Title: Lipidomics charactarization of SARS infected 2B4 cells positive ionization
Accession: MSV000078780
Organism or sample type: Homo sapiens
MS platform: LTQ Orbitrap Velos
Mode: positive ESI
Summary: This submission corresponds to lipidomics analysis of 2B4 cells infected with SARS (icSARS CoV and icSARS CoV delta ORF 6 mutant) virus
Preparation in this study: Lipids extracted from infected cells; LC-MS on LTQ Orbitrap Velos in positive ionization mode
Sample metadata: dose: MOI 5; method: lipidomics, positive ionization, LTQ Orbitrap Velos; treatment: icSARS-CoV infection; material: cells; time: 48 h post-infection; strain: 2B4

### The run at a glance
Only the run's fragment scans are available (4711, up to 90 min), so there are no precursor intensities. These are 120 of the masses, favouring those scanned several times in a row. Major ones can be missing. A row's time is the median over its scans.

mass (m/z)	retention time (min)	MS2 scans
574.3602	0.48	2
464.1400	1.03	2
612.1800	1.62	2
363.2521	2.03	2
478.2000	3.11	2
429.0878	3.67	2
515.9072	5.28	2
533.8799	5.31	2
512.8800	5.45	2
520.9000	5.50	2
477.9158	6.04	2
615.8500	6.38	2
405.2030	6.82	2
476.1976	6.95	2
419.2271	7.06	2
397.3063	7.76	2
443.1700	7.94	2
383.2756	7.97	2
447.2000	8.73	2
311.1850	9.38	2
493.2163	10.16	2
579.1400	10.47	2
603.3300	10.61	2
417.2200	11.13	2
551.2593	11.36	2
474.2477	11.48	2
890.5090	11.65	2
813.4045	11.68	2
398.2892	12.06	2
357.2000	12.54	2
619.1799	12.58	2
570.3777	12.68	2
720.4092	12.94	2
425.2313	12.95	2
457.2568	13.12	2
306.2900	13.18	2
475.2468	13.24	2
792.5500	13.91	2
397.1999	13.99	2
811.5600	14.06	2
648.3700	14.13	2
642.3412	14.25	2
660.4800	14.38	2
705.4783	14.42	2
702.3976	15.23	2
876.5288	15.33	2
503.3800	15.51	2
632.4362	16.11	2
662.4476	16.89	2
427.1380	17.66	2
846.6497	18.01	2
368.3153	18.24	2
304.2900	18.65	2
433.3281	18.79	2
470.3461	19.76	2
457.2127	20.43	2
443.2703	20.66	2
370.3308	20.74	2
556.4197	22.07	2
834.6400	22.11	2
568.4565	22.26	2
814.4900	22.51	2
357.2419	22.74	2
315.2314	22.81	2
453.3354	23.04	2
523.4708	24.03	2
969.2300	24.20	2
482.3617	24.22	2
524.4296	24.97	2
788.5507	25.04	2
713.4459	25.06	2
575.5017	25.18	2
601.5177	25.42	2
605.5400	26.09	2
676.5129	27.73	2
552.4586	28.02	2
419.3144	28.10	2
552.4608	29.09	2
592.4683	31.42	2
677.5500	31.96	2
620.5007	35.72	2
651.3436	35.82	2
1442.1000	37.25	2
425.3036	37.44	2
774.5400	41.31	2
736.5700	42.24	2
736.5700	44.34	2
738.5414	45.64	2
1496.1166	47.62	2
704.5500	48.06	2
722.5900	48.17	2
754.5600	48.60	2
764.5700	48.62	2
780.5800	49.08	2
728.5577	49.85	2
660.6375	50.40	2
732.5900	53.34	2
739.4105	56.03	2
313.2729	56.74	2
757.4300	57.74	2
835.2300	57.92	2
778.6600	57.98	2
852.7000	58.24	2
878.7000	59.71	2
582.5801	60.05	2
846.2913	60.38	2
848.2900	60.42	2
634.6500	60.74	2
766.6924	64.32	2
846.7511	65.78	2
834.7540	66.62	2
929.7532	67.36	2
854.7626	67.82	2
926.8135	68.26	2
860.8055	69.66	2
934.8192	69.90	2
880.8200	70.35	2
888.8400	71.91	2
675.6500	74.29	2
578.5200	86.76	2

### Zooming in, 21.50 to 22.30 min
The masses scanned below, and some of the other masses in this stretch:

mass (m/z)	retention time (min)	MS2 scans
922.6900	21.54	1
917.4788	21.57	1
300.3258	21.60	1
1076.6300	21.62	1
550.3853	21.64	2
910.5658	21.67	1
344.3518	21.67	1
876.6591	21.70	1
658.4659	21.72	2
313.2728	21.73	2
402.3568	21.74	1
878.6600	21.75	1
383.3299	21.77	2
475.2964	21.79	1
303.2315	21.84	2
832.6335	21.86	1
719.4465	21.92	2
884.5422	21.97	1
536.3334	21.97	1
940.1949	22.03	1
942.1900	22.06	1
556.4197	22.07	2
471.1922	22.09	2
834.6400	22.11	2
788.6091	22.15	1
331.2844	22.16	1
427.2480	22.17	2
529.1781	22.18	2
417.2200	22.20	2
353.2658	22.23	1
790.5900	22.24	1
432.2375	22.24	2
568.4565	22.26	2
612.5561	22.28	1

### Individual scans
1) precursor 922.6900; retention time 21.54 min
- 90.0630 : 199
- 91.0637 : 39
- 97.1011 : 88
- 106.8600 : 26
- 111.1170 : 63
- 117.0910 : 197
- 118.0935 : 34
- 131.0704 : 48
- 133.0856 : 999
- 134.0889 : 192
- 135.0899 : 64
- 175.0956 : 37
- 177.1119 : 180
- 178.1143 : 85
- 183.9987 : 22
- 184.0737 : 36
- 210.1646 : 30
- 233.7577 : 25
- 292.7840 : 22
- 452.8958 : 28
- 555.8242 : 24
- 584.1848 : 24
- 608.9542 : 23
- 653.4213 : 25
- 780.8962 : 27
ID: Tentative composition C46H98NO16+. The selected precursor is its M+2 isotope peak.

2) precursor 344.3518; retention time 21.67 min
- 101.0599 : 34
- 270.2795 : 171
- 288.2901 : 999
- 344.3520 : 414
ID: Fragments: 288.2901 C17H38NO2+, 270.2795 C17H36NO+. Tentative composition C21H46NO2+.

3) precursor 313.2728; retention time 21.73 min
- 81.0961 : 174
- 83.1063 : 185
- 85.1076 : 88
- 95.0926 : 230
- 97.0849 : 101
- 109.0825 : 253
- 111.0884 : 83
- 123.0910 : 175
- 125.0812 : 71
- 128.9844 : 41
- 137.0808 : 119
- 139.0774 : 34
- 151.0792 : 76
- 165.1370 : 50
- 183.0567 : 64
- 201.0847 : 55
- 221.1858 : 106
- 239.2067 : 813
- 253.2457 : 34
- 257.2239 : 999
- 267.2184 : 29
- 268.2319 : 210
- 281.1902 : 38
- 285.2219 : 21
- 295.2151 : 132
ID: Ion formula C19H37O3+; adduct and structure open. A better scan would help confirm this. Some main peaks are unassigned, so the spectrum may be mixed.

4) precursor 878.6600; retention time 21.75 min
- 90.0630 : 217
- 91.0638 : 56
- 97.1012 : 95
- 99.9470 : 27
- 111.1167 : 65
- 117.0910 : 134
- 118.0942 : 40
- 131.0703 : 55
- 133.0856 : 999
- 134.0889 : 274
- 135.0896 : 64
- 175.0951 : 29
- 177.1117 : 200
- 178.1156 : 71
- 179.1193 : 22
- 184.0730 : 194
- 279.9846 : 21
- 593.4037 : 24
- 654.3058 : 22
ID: Fragments: 184.0730 C5H15NO4P+, 117.0910 C6H13O2+. Tentative composition C51H93NO8P+.

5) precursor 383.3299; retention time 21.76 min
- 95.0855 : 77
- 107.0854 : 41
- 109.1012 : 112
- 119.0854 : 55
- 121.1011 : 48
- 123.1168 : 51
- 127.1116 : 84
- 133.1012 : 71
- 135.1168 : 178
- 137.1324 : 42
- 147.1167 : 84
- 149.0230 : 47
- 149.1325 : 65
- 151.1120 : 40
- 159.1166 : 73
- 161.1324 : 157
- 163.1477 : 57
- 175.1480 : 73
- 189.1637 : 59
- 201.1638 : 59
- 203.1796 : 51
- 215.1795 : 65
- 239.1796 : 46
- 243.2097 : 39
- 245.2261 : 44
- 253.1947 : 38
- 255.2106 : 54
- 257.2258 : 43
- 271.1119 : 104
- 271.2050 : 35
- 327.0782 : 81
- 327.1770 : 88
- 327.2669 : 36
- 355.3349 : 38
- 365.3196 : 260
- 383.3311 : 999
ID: Peaks explained: 365.3196 C27H41+, 161.1324 C12H17+, 135.1168 C10H15+. Ion formula C27H43O+; adduct and structure open. Likely class: Steroids and steroid derivatives.

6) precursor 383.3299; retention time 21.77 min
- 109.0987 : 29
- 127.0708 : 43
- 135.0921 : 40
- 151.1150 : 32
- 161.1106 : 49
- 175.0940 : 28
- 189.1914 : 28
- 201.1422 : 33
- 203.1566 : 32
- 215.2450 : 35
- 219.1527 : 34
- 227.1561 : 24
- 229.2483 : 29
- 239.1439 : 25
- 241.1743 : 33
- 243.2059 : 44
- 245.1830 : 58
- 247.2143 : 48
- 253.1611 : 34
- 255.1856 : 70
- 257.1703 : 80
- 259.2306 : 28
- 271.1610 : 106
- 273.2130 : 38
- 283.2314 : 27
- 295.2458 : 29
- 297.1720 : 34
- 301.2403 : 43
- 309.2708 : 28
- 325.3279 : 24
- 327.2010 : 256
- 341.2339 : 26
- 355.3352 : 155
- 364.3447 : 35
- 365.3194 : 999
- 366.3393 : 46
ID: Fragments: 365.3194 C27H41+, 355.3352 C26H43+. C27H43O+; most likely C27H42O as [M+H]+. No structure assigned. Likely class: Steroids and steroid derivatives.
Structure candidates, most likely first:
- 0.14 cholesta-5,7-dien-3beta,25-diol, CC(CCCC(C)(C)O)C1CCC2C3=CC=C4CC(O)CCC4(C)C3CCC21C as [M+H-H2O]+
- 0.11 CC(C)CCCC(C)C1CCC2C3=CC=C4CC(O)CCC4(C)C3=CCC21C as [M+H]+
- 0.08 Colestolone, CC(C)CCCC(C)C1CC(=O)C2=C3CCC4CC(O)CCC4(C)C3CCC21C as [M+H-H2O]+
- 0.67 other

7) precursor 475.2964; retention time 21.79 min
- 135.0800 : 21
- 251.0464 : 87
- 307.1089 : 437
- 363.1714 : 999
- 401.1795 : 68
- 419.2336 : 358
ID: Assigned product ions: 419.2336 C24H36O4P+, 363.1714 C20H28O4P+, 307.1089 C16H20O4P+, 251.0464 C12H12O4P+. C28H44O4P+; most likely C28H43O4P as [M+H]+. No structure assigned. Likely class: Organic phosphoric acids and derivatives.
Structure candidates for C28H43O4P [M+H]+, most likely first:
- 0.35 bis(2,4-ditert-butylphenyl) hydrogen phosphate, CC(C)(C)c1ccc(OP(=O)(O)Oc2ccc(C(C)(C)C)cc2C(C)(C)C)c(C(C)(C)C)c1
- 0.65 other

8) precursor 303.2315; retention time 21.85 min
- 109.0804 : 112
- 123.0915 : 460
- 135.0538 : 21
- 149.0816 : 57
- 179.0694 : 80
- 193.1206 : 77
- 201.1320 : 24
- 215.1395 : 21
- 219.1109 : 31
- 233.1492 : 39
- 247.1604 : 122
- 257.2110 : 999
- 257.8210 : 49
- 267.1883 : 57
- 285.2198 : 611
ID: Tentative composition C20H31O2+. Some main peaks are unassigned, so the spectrum may be mixed.

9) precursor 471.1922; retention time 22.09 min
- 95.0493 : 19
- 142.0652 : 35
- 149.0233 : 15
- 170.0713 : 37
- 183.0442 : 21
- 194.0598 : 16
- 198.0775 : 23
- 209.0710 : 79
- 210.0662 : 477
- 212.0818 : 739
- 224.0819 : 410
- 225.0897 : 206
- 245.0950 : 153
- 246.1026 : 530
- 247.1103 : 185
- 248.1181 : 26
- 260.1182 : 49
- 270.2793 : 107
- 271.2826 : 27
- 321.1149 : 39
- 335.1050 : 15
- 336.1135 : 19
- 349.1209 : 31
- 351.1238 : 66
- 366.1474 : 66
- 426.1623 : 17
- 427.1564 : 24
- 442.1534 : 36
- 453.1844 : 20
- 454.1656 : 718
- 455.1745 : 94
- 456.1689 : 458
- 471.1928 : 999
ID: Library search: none. Formula candidates: C28H28ClN4O+, score 0.26; C25H31N2O5S+, score 0.20. Mass differences fit NH3 to 454.1656.

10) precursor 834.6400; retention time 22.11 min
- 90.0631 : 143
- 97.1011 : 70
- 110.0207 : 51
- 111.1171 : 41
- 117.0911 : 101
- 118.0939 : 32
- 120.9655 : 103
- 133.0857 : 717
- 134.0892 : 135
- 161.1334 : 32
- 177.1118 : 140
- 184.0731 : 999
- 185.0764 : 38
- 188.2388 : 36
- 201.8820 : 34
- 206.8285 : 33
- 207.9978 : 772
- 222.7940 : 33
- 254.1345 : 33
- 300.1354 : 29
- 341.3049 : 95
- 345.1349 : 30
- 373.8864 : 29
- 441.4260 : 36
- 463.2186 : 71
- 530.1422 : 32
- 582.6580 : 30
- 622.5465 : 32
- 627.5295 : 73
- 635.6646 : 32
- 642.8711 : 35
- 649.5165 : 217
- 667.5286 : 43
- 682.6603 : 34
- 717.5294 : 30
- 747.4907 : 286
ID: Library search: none. Formula: undetermined. Fragments with one fitting formula: 133.0857 C6H13O3+, 117.0911 C6H13O2+, 97.1011 C7H13+.

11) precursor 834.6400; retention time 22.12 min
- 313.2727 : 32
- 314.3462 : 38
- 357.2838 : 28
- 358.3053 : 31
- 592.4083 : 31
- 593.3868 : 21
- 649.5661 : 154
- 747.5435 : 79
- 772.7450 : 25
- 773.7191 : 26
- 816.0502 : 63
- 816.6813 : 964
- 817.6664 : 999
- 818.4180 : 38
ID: Tentative composition C42H90NO14+. The selected precursor is its M+2 isotope peak.

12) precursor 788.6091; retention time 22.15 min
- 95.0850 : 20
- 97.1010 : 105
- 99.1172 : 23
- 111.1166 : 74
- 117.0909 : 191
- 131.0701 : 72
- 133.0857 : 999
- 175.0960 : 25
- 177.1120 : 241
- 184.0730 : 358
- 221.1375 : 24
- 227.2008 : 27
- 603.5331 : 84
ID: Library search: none. Formula: undetermined. Fragments with one fitting formula: 133.0857 C6H13O3+, 131.0701 C6H11O3+, 117.0909 C6H13O2+, 111.1166 C8H15+, 97.1010 C7H13+.

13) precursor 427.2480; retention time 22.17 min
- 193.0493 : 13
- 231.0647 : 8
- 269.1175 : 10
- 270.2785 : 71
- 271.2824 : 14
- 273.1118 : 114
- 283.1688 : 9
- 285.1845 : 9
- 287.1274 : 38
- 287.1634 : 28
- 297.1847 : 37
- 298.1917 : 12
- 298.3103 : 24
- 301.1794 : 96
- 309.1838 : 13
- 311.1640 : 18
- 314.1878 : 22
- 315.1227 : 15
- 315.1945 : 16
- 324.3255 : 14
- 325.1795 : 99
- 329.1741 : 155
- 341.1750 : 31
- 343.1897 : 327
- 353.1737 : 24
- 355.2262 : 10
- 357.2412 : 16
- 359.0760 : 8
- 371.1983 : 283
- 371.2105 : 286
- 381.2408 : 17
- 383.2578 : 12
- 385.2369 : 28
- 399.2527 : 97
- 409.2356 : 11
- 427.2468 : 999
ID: Fragment formulas: 343.1897 C21H27O4+, 329.1741 C20H25O4+. C26H35O5+; most likely C26H34O5 as [M+H]+. No structure assigned.

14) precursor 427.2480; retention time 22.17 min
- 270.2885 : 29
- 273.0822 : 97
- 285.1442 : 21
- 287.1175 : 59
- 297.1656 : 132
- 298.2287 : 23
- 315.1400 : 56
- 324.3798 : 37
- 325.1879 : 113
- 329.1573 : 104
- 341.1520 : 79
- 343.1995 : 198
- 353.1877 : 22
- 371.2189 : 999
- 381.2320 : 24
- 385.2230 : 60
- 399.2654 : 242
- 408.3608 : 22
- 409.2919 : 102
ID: Ion formula C26H35O5+; adduct and structure open. A better scan would help confirm this.

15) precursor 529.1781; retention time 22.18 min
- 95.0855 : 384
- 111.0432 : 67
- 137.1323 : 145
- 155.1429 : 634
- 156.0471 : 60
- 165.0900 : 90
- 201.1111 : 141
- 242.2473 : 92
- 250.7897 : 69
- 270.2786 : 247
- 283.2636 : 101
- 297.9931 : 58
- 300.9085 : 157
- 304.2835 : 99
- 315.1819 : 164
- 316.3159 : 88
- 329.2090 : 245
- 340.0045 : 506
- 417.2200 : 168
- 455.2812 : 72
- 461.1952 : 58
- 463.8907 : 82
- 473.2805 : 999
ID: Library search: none. Formula: undetermined. Fragments with one fitting formula: 155.1429 C10H19O+, 137.1323 C10H17+, 95.0855 C7H11+.

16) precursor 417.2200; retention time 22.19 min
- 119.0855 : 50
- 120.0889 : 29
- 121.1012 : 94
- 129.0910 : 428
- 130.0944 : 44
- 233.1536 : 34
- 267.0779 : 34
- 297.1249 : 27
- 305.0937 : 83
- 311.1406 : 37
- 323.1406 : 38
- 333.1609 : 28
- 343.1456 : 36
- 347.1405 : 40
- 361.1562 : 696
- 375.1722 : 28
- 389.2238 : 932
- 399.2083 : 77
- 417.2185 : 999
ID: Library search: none. Formula candidates: C23H33N2O3S+, score 0.47. Fragments with one fitting formula: 129.0910 C7H13O2+, 121.1012 C9H13+, 119.0855 C9H11+.

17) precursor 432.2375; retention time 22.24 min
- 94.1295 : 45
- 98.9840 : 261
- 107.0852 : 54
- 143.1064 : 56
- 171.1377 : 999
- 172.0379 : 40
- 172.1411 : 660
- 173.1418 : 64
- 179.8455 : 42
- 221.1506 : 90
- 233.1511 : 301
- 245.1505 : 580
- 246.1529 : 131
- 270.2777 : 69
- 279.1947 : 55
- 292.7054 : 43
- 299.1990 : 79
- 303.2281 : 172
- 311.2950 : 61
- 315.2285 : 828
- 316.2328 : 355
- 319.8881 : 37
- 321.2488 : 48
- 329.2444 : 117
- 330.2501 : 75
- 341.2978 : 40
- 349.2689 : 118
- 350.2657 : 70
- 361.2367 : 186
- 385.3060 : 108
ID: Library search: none. Formula: undetermined. Fragments with one fitting formula: 171.1377 C10H19O2+, 143.1064 C8H15O2+, 107.0852 C8H11+.

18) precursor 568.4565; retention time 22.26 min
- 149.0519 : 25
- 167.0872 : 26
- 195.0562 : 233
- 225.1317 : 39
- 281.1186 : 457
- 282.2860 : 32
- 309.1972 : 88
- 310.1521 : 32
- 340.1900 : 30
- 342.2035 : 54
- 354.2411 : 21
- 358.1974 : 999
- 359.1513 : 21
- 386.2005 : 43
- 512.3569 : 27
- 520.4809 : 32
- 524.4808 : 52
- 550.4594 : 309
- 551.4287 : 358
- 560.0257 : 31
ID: Tentative composition C33H62NO6+. A better scan would help confirm this. Some main peaks are unassigned, so the spectrum may be mixed.

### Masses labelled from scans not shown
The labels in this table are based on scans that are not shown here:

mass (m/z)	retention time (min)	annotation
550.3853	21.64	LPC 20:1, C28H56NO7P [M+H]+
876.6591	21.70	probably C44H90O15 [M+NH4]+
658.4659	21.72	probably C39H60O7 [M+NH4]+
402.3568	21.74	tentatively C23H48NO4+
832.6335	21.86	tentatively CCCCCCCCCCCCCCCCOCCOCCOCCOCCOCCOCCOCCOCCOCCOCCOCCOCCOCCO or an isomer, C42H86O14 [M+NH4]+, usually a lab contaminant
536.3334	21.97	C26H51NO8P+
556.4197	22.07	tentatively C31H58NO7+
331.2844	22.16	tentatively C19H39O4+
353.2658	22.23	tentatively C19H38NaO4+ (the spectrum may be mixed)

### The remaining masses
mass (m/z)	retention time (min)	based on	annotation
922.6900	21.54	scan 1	perhaps an isotope peak of C46H98NO16+
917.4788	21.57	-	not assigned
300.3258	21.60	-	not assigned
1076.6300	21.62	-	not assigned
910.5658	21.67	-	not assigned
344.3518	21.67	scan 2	tentatively C21H46NO2+
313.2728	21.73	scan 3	probably C19H37O3+ (the spectrum may be mixed)
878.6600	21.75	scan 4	tentatively C51H93NO8P+
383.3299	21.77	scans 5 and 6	probably C27H42O [M+H]+
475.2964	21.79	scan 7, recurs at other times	probably C28H43O4P [M+H]+ (perhaps background, or a peak's tail)
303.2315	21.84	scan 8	tentatively C20H31O2+ (the spectrum may be mixed)
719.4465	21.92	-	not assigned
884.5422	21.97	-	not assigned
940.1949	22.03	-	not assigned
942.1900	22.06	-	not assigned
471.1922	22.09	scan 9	not assigned
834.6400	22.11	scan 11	perhaps an isotope peak of C42H90NO14+
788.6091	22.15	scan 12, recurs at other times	not assigned (perhaps background, or a peak's tail)
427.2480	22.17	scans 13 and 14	probably C26H34O5 [M+H]+
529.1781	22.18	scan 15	not assigned
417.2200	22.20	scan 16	not assigned
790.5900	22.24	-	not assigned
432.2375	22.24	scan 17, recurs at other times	not assigned (perhaps background, or a peak's tail)
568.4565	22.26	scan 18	tentatively C33H62NO6+ (the spectrum may be mixed)
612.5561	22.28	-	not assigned